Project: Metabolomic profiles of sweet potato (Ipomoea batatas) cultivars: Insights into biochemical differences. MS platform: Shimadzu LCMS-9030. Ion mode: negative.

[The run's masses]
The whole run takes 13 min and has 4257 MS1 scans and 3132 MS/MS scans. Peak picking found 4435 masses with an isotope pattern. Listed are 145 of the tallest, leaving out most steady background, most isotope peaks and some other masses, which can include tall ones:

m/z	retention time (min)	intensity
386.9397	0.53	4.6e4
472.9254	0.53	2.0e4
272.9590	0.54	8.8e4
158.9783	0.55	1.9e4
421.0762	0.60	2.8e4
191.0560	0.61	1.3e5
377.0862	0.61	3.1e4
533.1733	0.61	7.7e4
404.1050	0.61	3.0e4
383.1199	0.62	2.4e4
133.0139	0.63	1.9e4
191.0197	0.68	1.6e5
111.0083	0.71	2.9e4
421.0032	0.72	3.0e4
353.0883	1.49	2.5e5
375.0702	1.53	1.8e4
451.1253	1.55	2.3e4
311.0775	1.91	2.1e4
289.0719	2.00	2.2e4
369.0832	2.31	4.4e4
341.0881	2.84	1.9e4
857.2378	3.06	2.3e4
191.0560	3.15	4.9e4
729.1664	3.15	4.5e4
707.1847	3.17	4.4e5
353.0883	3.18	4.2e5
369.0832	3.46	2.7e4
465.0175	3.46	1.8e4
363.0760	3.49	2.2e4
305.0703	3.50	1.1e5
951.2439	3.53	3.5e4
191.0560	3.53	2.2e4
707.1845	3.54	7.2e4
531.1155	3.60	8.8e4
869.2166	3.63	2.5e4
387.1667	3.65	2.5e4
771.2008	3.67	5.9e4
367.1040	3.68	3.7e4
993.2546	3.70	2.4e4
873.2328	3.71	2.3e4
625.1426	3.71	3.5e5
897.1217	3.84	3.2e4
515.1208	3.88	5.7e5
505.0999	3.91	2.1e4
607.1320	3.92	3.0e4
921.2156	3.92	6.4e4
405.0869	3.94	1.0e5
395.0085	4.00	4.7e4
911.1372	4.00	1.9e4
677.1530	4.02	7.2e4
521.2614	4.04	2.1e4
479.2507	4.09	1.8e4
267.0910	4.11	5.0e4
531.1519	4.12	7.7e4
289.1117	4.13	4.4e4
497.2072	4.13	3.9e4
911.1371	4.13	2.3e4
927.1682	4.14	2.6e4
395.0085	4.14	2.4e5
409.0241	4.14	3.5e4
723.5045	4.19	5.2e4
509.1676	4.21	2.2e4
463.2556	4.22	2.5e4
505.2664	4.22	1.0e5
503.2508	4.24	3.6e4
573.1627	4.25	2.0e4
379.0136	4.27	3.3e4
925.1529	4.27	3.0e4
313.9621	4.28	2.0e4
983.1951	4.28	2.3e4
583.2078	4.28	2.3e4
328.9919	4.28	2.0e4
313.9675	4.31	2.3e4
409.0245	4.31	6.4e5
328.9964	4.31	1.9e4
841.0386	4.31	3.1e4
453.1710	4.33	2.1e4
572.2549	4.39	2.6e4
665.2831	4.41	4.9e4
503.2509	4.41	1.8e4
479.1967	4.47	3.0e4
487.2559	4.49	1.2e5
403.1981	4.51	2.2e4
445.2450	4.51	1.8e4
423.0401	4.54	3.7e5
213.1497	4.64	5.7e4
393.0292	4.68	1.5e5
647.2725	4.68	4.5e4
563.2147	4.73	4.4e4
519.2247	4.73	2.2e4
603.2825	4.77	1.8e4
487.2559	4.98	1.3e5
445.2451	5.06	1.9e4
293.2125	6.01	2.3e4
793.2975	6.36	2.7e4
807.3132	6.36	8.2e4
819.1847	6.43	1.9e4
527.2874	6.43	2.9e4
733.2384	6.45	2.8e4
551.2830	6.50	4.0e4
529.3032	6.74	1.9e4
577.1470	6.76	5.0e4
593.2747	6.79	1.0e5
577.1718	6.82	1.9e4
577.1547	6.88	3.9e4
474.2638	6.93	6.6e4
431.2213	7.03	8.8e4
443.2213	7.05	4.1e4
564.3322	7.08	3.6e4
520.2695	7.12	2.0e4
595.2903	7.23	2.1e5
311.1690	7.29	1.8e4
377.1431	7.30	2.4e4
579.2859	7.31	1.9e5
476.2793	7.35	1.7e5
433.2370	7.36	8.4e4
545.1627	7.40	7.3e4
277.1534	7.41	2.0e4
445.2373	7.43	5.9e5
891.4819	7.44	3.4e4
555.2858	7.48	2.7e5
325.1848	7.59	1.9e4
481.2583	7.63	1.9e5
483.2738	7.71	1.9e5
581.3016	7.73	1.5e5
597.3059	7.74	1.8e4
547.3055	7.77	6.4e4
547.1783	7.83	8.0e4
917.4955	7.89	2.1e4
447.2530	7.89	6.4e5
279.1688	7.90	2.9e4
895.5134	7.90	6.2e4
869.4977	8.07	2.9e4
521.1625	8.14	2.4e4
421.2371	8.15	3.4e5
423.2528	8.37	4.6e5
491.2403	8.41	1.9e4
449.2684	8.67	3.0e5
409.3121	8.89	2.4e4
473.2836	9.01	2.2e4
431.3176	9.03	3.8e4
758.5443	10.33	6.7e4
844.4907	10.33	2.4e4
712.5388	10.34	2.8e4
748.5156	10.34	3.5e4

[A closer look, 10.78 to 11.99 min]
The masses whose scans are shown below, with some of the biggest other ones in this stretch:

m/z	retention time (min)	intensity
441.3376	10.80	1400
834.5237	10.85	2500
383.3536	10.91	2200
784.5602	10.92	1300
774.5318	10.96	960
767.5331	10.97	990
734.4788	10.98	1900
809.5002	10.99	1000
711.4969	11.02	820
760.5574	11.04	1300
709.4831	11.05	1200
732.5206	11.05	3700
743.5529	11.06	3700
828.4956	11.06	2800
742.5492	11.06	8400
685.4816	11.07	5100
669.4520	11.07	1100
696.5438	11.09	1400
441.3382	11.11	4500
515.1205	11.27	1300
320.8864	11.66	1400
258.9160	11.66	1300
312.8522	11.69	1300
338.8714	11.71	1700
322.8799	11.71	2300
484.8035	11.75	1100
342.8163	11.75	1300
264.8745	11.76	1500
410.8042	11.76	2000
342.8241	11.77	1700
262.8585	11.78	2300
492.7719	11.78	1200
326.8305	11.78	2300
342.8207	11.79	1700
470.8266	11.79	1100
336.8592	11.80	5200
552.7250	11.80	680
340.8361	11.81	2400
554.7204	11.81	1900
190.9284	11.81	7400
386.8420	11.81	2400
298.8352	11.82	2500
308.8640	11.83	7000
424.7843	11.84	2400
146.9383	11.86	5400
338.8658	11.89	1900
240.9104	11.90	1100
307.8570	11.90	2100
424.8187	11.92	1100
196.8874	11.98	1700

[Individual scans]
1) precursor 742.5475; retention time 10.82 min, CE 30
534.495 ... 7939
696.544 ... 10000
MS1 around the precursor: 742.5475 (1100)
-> Ion formula C41H76NO10-; adduct and structure open. (p = 1.00)

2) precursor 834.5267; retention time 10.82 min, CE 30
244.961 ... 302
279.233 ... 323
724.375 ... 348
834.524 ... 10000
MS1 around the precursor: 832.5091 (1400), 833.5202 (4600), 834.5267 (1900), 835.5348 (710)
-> Ion formula probably C43H78O13P-. What was isolated is the M+1 isotope of that ion.

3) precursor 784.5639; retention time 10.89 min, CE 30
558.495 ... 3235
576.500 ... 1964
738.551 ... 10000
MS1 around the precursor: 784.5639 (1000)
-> Ion formula C43H78NO11-; adduct and structure open. (p = 0.92)

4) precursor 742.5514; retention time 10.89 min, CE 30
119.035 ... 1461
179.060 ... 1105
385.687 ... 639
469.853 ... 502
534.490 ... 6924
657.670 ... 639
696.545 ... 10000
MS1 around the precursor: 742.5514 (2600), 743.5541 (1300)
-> Losses from the precursor: CH2O2 to 696.545. Ion formula C41H76NO10-; adduct and structure open. This scan alone may not settle the call.

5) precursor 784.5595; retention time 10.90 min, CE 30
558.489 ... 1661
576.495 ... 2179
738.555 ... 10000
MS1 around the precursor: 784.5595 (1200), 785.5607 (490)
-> Ion formula probably C43H78NO11-. This scan alone may not settle the call. (p = 0.84)

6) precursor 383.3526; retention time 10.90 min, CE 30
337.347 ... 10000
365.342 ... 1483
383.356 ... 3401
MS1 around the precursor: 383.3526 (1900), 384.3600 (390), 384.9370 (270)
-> Losses from the precursor: H2O to 365.342, CH2O2 to 337.347. Ion formula C24H47O3-; adduct and structure open. (p = 1.00)

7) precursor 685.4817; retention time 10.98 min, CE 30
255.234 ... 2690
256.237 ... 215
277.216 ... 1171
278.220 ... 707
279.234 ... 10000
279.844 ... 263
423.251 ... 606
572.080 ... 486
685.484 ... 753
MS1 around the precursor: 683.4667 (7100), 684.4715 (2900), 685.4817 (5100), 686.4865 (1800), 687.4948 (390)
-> A weak lead: PA 35:2, C38H71O8P, [M-H]-. (p = 0.59)

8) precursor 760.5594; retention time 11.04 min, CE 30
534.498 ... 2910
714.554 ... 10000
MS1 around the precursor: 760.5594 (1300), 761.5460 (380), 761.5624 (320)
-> Losses from the precursor: CH2O2 to 714.554. Ion formula C41H78NO11-; adduct and structure open. This scan alone may not settle the call. (p = 0.98)

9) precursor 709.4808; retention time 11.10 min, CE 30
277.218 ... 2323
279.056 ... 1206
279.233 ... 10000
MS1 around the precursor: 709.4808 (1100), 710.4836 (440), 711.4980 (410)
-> C40H70O8P-; most likely C40H71O8P as [M-H]-. No structure assigned. (p = 0.81).
Structure candidates for C40H71O8P [M-H]-, most likely first:
- CCCCC=CCC=CCCCCCCCC(=O)OCC(COP(=O)(O)OCC)OC(=O)CCCCCCCC=CCC=CCCCCC: 0.24
- CCCCCC=CCC=CCCCCCCCC(=O)OCC(COP(=O)(O)OC)OC(=O)CCCCCCCC=CCC=CCCCCC: 0.09
- CCCC=CCC=CCCCCCCCC(=O)OCC(COP(=O)(O)OCCC)OC(=O)CCCCCCCC=CCC=CCCCCC: 0.03
- not listed: 0.64

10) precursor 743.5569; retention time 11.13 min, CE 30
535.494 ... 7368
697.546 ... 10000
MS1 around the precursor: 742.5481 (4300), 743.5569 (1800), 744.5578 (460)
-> Likely the lipid HexCer 34:2;O2 (C40H75NO8, [M+HCOO]-). What was isolated is the M+1 isotope of that ion. (p = 0.89)

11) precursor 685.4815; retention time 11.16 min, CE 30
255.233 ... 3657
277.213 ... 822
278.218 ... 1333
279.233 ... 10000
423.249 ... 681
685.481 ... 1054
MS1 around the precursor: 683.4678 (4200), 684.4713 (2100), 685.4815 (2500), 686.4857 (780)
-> A weak lead: PA 35:2, C38H71O8P, [M-H]-. (p = 0.60)

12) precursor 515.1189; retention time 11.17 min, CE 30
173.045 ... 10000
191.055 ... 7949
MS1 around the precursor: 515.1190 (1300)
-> Likely Isochlorogenic acid A, O=C(C=Cc1ccc(O)c(O)c1)OC1CC(O)(C(=O)O)CC(OC(=O)C=Cc2ccc(O)c(O)c2)C1O or a close isomer (C25H24O12, [M-H]-). (p = 0.81).
Structure candidates for C25H24O12 [M-H]-, most likely first:
- Isochlorogenic acid A, O=C(C=Cc1ccc(O)c(O)c1)OC1CC(O)(C(=O)O)CC(OC(=O)C=Cc2ccc(O)c(O)c2)C1O: 0.25
- 3,4-di-O-caffeoylquinic acid, O=C(C=Cc1ccc(O)c(O)c1)OC1CC(O)(C(=O)O)CC(O)C1OC(=O)C=Cc1ccc(O)c(O)c1: 0.21
- Cynarin, O=C(C=Cc1ccc(O)c(O)c1)OC1CC(OC(=O)C=Cc2ccc(O)c(O)c2)(C(=O)O)CC(O)C1O: 0.17
- 1,4-Dicaffeoylquinic acid, O=C(C=Cc1ccc(O)c(O)c1)OC1C(O)CC(OC(=O)C=Cc2ccc(O)c(O)c2)(C(=O)O)CC1O: 0.08
- O=C(C=Cc1ccc(O)c(O)c1)OC1CC(OC(=O)C=Cc2ccc(O)c(O)c2)C(O)C(O)(C(=O)O)C1: 0.06
- not listed: 0.23

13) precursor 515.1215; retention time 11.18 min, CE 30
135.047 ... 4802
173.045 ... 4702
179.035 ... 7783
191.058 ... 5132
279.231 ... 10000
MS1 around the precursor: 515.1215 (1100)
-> Ion formula C25H23O12-; adduct and structure open. This scan alone may not settle the call.

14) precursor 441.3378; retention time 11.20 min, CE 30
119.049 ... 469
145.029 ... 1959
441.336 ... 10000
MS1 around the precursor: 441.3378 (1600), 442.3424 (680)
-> Ion formula probably C29H45O3-. (p = 0.88)

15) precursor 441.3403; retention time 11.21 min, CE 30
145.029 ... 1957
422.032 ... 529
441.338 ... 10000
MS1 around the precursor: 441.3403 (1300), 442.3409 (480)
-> Ion formula probably C29H45O3-. This scan alone may not settle the call. (p = 0.76)

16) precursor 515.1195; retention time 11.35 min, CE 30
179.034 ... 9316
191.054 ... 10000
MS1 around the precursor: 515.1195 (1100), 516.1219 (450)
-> Ion formula C25H23O12-; adduct and structure open. This scan alone may not settle the call.

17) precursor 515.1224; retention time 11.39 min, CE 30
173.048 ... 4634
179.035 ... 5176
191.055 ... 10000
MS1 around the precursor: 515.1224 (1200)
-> Ion formula C25H23O12-; adduct and structure open. This scan alone may not settle the call.

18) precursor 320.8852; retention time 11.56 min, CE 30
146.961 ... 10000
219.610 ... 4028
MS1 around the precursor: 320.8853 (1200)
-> Reads as inorganic or metal-containing ion. This scan alone may not settle the call. (p = 0.77)

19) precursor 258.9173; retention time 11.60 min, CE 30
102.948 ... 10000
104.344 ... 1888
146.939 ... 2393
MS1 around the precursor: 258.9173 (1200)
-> Reads as inorganic or metal-containing ion. (p = 0.80)

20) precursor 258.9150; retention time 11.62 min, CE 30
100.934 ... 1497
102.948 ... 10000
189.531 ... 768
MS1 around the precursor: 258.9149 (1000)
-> Reads as inorganic or metal-containing ion. This scan alone may not settle the call. (p = 0.78)

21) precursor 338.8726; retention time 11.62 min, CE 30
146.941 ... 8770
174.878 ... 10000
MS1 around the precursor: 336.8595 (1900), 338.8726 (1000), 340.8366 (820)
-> Reads as inorganic or metal-containing ion. This scan alone may not settle the call. (p = 0.78)

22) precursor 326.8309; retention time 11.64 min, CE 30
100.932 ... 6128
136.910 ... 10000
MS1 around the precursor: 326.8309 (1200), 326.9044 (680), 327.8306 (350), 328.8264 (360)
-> Reads as inorganic or metal-containing ion. This scan alone may not settle the call. (p = 0.75)

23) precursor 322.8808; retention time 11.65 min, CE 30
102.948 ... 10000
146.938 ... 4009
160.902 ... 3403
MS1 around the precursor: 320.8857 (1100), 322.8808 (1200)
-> Reads as inorganic or metal-containing ion. This scan alone may not settle the call. (p = 0.78)

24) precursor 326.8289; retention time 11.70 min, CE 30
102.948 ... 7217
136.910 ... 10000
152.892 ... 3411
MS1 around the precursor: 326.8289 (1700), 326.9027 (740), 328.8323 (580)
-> Reads as inorganic or metal-containing ion. (p = 0.80)

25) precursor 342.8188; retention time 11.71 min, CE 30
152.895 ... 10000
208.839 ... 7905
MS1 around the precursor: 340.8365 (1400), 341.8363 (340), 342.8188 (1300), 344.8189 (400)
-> Reads as inorganic or metal-containing ion. This scan alone may not settle the call. (p = 0.78)

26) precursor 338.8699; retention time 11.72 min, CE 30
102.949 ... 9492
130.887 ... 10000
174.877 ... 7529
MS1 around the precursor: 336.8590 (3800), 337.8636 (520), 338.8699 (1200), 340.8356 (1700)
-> Reads as inorganic or metal-containing ion. This scan alone may not settle the call. (p = 0.75)

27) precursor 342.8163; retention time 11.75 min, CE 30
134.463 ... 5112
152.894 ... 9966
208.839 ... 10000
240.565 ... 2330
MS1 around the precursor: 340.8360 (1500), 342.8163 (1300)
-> Reads as inorganic or metal-containing ion. This scan alone may not settle the call. (p = 0.77)

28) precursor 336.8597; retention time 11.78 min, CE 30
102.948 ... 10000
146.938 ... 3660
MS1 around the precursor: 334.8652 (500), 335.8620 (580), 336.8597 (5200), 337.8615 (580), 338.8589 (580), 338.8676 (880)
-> Reads as inorganic or metal-containing ion. (p = 0.80)

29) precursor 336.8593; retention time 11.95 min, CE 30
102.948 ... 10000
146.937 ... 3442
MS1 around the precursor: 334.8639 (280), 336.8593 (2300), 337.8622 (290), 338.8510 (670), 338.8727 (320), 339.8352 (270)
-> Reads as inorganic or metal-containing ion. (p = 0.80)

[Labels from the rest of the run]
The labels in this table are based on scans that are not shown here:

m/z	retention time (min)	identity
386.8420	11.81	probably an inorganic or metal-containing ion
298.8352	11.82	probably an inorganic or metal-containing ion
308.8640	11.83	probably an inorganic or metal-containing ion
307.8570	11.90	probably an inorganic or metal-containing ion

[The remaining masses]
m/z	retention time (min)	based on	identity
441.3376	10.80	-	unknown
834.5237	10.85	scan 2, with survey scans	probably an isotope peak of 833.5198
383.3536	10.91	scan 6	C24H47O3-
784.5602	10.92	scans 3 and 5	C43H78NO11-
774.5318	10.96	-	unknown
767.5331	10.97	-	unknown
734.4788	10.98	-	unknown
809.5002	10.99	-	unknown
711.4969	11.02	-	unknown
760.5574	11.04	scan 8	probably C41H78NO11-
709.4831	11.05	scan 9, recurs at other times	probably C40H71O8P [M-H]- (perhaps background, or a peak's tail)
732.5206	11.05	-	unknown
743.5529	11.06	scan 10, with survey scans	probably an isotope peak of 742.5492
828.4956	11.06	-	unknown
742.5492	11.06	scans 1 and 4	C41H76NO10-
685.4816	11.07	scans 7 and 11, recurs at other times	tentatively PA 35:2, C38H71O8P [M-H]- (perhaps background, or a peak's tail)
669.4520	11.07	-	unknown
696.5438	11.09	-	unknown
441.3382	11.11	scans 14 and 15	tentatively C29H45O3-
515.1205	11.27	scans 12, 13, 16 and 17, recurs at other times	likely Isochlorogenic acid A or an isomer, C25H24O12 [M-H]- (perhaps background, or a peak's tail)
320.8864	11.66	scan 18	probably an inorganic or metal-containing ion
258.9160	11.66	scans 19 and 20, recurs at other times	probably an inorganic or metal-containing ion (perhaps background, or a peak's tail)
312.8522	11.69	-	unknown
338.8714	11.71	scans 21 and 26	probably an inorganic or metal-containing ion
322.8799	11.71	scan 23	probably an inorganic or metal-containing ion
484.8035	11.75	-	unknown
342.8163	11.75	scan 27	probably an inorganic or metal-containing ion
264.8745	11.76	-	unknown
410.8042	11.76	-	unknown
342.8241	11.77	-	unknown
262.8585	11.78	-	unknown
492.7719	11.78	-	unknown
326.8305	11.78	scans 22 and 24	probably an inorganic or metal-containing ion
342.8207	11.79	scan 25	probably an inorganic or metal-containing ion
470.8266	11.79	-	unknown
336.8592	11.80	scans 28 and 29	probably an inorganic or metal-containing ion
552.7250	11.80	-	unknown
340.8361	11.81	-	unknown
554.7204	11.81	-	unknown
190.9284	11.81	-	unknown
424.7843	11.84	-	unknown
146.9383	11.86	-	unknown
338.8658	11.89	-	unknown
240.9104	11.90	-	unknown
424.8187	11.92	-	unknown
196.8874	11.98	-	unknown